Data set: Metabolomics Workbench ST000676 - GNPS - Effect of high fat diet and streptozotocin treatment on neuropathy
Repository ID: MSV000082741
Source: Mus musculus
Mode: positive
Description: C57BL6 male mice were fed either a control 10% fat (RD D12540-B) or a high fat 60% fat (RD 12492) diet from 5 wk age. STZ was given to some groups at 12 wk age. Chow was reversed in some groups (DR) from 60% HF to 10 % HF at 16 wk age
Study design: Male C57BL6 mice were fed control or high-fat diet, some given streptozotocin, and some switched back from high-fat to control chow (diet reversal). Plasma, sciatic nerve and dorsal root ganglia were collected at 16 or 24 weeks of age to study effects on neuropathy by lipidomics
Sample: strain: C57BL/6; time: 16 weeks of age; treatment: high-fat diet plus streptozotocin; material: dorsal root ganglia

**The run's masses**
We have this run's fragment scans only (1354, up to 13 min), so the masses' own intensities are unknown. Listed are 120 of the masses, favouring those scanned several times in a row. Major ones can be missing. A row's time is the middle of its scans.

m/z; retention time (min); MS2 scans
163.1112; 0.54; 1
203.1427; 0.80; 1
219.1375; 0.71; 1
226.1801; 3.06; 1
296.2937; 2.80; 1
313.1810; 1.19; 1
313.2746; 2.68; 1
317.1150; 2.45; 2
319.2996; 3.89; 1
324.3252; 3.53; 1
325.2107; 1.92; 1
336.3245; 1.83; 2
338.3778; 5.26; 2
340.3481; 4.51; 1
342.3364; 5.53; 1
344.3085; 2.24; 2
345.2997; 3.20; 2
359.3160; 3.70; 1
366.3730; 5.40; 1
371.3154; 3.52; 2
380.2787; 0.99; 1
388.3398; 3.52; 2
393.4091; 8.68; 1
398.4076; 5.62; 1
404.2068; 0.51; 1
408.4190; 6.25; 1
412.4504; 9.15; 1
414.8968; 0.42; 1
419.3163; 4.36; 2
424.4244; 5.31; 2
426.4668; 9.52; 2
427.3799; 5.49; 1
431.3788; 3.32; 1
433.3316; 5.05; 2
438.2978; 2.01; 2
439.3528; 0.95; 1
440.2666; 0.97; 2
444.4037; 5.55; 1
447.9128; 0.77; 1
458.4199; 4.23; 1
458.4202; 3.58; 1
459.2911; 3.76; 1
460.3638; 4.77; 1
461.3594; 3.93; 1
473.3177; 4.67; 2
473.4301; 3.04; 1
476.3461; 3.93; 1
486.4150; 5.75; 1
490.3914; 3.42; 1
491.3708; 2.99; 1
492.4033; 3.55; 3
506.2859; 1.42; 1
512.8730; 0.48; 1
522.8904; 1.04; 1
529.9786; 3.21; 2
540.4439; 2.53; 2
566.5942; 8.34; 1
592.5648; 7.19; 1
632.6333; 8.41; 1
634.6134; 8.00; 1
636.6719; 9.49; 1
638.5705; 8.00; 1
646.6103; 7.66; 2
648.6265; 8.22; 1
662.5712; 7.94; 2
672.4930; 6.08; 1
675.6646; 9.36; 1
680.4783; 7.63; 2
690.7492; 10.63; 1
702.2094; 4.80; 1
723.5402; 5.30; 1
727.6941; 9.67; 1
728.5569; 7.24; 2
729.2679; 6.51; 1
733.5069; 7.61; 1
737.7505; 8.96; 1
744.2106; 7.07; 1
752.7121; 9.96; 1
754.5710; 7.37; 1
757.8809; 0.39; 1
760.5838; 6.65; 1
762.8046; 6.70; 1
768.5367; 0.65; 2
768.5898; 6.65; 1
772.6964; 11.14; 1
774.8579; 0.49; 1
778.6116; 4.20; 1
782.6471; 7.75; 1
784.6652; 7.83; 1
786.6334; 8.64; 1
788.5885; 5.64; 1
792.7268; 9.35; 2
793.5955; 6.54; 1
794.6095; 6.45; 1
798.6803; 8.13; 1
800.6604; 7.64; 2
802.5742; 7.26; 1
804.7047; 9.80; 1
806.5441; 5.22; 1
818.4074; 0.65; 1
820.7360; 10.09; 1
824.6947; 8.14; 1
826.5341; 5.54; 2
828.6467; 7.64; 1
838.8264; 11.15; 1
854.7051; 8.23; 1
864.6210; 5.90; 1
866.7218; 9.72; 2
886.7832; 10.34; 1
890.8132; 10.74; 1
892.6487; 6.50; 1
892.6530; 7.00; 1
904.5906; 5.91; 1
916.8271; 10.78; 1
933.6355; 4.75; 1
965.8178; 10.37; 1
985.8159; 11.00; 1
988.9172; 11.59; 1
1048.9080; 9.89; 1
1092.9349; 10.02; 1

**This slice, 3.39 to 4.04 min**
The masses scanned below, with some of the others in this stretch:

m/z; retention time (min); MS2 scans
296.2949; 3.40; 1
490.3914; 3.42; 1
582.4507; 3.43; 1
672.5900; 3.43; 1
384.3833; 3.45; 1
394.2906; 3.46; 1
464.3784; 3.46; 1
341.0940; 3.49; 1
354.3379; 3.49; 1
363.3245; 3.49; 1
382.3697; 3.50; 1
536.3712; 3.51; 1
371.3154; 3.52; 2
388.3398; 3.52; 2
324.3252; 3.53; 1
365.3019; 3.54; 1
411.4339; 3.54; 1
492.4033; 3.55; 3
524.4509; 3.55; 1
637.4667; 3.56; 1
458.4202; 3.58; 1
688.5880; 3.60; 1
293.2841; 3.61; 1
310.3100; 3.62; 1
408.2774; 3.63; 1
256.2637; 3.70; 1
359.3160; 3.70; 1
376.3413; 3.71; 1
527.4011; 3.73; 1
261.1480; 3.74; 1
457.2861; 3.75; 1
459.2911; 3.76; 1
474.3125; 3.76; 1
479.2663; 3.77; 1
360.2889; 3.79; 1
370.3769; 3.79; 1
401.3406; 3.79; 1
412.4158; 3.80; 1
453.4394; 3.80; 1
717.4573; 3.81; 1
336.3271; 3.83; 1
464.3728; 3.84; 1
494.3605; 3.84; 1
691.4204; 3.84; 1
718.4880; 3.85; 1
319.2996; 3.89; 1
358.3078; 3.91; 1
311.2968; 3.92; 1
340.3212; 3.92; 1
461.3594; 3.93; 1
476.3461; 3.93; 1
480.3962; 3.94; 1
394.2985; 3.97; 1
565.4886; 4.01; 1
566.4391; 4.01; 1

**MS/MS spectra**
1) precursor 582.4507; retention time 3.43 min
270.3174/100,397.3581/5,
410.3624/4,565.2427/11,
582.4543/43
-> Tentative formulas, best first: C37H60NO4+ 0.31.

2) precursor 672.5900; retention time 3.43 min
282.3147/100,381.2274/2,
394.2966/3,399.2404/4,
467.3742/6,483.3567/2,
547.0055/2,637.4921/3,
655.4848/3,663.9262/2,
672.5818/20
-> Tentative formulas, best first: C43H78NO4+ 0.27.

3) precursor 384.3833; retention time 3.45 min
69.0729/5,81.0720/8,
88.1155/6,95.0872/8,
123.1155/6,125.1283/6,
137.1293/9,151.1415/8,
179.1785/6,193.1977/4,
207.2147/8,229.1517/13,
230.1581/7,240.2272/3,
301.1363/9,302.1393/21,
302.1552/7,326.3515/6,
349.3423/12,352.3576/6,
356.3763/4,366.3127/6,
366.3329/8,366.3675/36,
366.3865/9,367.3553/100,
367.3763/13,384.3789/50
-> Composition C24H50NO2+; not identified further. Confidence 0.95.
Assigned peaks: 367.3553 C24H47O2+ loss of NH3 | 352.3576 C23H46NO+ loss of CH4O | 179.1785 C13H23+

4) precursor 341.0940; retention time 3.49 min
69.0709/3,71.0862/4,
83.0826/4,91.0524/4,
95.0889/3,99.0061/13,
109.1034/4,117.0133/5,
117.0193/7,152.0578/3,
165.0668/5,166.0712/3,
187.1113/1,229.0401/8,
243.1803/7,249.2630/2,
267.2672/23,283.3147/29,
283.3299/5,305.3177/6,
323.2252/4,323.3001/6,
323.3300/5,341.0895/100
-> By mass alone: 117.0193 C4H5O4+, 71.0862 C5H11+, 69.0709 C5H9+.

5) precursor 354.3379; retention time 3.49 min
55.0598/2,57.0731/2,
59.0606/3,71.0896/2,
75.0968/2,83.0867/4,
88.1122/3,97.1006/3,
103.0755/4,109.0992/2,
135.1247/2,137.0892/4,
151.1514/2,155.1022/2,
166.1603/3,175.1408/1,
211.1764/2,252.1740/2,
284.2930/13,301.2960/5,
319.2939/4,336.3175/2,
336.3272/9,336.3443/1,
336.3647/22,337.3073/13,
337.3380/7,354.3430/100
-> Precursor loses H2O to 336.3272. By mass alone: 166.1603 C11H20N+, 97.1006 C7H13+, 88.1122 C5H14N+, 83.0867 C6H11+, 59.0606 C2H7N2+.

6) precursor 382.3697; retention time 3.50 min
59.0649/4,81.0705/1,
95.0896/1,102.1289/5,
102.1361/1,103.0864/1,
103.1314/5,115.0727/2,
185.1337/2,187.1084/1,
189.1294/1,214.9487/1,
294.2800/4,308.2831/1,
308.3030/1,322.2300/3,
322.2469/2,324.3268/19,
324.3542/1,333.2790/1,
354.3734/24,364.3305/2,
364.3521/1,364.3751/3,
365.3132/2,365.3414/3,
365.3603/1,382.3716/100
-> Best ion formula, uncertain: C24H48NO2+. A better scan would help confirm this. Confidence 0.69.
Assigned peaks: 382.3716 precursor | 365.3414 C24H45O2+ loss of NH3 | 354.3734 C23H48NO+ loss of CO | 324.3268 C21H42NO+ loss of C3H6O | 294.2800 C19H36NO+ loss of C5H12O | 102.1289 C6H16N+ | 81.0705 C6H9+

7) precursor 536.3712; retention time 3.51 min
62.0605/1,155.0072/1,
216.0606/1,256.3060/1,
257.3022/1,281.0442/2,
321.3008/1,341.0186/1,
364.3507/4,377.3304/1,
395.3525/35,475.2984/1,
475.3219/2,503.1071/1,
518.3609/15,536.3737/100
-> LPE 22:1, C27H54NO7P, [M+H]+; lysophosphatidylethanolamine by its class-specific fragments.
Assigned peaks: 536.3737 precursor | 518.3609 C27H53NO6P+ loss of H2O | 475.3219 C25H48O6P+ loss of C2H7NO | 395.3525 C25H47O3+

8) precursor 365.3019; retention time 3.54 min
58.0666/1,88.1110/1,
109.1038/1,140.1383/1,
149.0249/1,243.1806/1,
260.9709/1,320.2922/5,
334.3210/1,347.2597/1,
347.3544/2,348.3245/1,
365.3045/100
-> Composition C21H42NaO3+; not identified further. This ion alone may not settle the call.

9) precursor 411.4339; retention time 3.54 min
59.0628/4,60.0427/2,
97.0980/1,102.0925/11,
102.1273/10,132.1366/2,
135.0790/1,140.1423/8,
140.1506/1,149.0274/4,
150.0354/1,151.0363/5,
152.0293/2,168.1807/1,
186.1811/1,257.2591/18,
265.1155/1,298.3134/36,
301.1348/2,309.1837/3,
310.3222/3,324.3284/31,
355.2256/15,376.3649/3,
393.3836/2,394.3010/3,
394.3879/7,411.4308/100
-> By mass alone: 102.1273 C6H16N+, 102.0925 C5H12NO+.

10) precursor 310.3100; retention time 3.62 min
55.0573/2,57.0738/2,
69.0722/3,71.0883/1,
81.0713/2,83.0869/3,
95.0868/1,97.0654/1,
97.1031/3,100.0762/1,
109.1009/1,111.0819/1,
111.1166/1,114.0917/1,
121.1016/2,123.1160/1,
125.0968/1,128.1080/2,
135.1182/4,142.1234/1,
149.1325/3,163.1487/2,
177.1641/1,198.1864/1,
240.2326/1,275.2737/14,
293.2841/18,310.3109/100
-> Composition C20H40NO+; not identified further. Confidence 1.00. Class: Fatty Acyls.
Assigned peaks: 310.3109 precursor | 293.2841 C20H37O+ loss of NH3 | 275.2737 C20H35+ loss of H2O + NH3 | 240.2326 C15H30NO+ loss of C5H10 | 198.1864 C12H24NO+ | 163.1487 C12H19+ | 149.1325 C11H17+ | 142.1234 C8H16NO+ | 128.1080 C7H14NO+ | 125.0968 C8H13O+ | 123.1160 C9H15+ | 121.1016 C9H13+ | 114.0917 C6H12NO+ | 111.1166 C8H15+ | 109.1009 C8H13+ | 100.0762 C5H10NO+ | 97.0654 C6H9O+ | 95.0868 C7H11+

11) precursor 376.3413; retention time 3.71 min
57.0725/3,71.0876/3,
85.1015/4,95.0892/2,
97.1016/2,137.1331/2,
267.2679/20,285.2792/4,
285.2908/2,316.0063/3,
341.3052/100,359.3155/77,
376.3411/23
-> Likely formula C21H42O4 ([M+NH4]+, ion C21H46NO4+). Confidence 1.00. Class: Glycerolipids.
Assigned peaks: 376.3411 precursor | 359.3155 C21H43O4+ loss of NH3 | 341.3052 C21H41O3+ loss of H2O + NH3 | 285.2792 C18H37O2+ loss of C3H9NO2 | 267.2679 C18H35O+

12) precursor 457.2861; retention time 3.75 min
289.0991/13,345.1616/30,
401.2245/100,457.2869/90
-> Likely formula C28H41O3P ([M+H]+, ion C28H42O3P+). Confidence 0.71.
Assigned peaks: 457.2869 precursor | 401.2245 C24H34O3P+ loss of C4H8 | 345.1616 C20H26O3P+ | 289.0991 C16H18O3P+
Chance of each structure for C28H41O3P [M+H]+: 0.27 CC(C)(C)c1cc(C(C)(C)C)c2op(O)oc3c(C(C)(C)C)cc(C(C)(C)C)cc3c2c1 | 0.73 something else

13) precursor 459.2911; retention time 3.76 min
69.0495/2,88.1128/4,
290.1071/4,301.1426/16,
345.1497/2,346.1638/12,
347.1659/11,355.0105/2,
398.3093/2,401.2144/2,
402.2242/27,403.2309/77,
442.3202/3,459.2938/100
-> Precursor loses C4H8 to 403.2309. By mass alone: 88.1128 C5H14N+.

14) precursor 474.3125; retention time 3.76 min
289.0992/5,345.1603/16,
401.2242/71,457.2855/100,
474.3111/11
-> Elutes with scan 12, and together they fit one molecule, C28H41O3P, as [M+H]+ there and [M+NH4]+ here. The ion is then C28H45NO3P+.
Assigned peaks: 474.3111 precursor | 457.2855 C28H42O3P+ loss of NH3 | 401.2242 C24H34O3P+ loss of C4H11N | 345.1603 C20H26O3P+ | 289.0992 C16H18O3P+

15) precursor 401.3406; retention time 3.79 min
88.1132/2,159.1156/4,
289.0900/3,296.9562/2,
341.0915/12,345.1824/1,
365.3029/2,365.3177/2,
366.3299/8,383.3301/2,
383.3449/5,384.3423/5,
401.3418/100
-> Best ion formula, uncertain: C27H45O2+. A better scan would help confirm this.

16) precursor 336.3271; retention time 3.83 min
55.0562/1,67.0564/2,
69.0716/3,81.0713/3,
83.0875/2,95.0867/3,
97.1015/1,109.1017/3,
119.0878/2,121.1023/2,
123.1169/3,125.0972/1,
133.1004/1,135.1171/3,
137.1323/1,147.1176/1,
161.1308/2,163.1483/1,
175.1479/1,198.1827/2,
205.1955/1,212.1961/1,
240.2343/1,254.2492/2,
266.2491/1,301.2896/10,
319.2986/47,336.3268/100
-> Composition C22H42NO+; not identified further. Confidence 0.99.
Assigned peaks: 336.3268 precursor | 319.2986 C22H39O+ loss of NH3 | 301.2896 C22H37+ loss of H2O + NH3 | 135.1171 C10H15+ | 123.1169 C9H15+ | 121.1023 C9H13+ | 109.1017 C8H13+ | 95.0867 C7H11+

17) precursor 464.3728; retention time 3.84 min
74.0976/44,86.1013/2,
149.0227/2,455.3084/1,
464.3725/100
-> Best ion formula, uncertain: C28H50NO4+. A better scan would help confirm this. Confidence 0.75.
Assigned peaks: 464.3725 precursor | 149.0227 C8H5O3+ | 74.0976 C4H12N+

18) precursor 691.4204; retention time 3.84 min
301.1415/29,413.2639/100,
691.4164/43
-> Best ion formula, uncertain: C40H60NaO8+. A better scan would help confirm this. Confidence 0.89.
Assigned peaks: 691.4164 precursor | 413.2639 C24H38NaO4+ | 301.1415 C16H22NaO4+

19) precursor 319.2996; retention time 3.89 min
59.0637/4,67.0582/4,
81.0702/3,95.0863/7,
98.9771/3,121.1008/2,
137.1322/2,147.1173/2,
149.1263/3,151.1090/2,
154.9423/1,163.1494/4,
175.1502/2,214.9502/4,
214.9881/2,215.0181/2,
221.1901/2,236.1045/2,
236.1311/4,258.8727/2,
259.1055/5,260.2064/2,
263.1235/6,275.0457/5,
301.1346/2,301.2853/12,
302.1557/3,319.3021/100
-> Best ion formula, uncertain: C22H39O+.

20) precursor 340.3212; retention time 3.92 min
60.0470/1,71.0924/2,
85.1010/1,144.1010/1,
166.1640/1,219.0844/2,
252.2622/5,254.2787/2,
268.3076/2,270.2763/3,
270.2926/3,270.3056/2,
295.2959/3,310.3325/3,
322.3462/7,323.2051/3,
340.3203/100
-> Best ion formula, uncertain: C21H42NO2+. A better scan would help confirm this.

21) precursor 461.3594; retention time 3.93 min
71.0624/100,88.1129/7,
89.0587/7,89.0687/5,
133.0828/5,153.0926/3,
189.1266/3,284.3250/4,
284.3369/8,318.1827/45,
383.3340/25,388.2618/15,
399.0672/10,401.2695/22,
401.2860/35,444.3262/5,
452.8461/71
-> By mass alone: 89.0587 C4H9O2+, 88.1129 C5H14N+.

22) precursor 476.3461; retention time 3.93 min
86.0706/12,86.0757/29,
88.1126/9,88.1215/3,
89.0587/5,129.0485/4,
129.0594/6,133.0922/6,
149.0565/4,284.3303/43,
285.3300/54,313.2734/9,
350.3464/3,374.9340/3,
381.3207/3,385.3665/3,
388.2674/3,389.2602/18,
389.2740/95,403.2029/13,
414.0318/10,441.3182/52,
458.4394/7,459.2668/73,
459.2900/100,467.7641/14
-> By mass alone: 88.1126 C5H14N+, 86.0706 C3H8N3+.

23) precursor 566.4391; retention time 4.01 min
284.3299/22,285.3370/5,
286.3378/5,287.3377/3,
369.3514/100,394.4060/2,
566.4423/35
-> Best ion formula, uncertain: C33H60NO6+. Confidence 0.58.
Assigned peaks: 566.4423 precursor | 369.3514 C27H45+ | 284.3299 C19H42N+

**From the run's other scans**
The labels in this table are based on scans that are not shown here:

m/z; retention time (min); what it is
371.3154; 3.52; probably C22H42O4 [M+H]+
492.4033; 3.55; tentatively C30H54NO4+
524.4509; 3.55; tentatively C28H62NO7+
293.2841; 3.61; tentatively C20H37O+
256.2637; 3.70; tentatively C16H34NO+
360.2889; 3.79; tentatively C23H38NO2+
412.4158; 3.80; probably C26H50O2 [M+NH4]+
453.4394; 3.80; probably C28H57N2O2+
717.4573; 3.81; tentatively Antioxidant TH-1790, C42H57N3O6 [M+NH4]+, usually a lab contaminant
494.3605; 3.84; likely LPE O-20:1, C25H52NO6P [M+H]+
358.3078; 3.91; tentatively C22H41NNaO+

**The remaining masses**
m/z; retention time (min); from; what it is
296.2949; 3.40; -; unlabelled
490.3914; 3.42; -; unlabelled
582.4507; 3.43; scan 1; unlabelled
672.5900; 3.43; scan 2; unlabelled
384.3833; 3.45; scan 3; C24H50NO2+
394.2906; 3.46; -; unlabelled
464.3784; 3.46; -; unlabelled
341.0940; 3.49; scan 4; unlabelled
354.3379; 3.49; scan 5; unlabelled
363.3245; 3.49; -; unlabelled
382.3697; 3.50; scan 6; tentatively C24H48NO2+
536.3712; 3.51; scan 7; LPE 22:1, C27H54NO7P [M+H]+
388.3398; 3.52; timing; probably [M+NH4]+ of the molecule that gives 371.3154 (C22H42O4)
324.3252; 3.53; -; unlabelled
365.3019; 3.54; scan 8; probably C21H42NaO3+
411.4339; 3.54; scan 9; unlabelled
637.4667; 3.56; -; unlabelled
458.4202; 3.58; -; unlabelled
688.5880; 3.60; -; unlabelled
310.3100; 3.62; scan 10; C20H40NO+
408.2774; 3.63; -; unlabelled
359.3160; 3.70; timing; probably [M+H]+ of the molecule that gives 376.3413 (C21H42O4)
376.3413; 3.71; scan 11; probably C21H42O4 [M+NH4]+
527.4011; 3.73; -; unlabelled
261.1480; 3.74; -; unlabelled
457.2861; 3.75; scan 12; probably C28H41O3P [M+H]+
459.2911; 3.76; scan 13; unlabelled
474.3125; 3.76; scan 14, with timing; probably [M+NH4]+ of the molecule that gives 457.2861 (C28H41O3P)
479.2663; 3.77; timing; probably [M+Na]+ of the molecule that gives 457.2861 (C28H41O3P)
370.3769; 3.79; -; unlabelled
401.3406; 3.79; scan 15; tentatively C27H45O2+
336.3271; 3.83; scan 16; C22H42NO+
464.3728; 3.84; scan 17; tentatively C28H50NO4+
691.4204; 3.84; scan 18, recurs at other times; tentatively C40H60NaO8+ (perhaps background, or a peak's tail)
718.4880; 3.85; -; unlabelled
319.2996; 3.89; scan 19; tentatively C22H39O+
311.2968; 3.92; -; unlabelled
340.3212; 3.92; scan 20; tentatively C21H42NO2+
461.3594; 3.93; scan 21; unlabelled
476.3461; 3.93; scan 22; unlabelled
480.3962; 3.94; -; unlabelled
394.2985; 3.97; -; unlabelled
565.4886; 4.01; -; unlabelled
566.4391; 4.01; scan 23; tentatively C33H60NO6+

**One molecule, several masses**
- At 3.52 min, 2 masses probably come from one molecule, C22H42O4: 371.3154 [M+H]+ and 388.3398 [M+NH4]+.
- At 3.71 min, 2 masses probably come from one molecule, C21H42O4: 376.3413 [M+NH4]+ and 359.3160 [M+H]+.
- At 3.75 min, 3 masses probably come from one molecule, C28H41O3P: 457.2861 [M+H]+, 479.2663 [M+Na]+ and 474.3125 [M+NH4]+.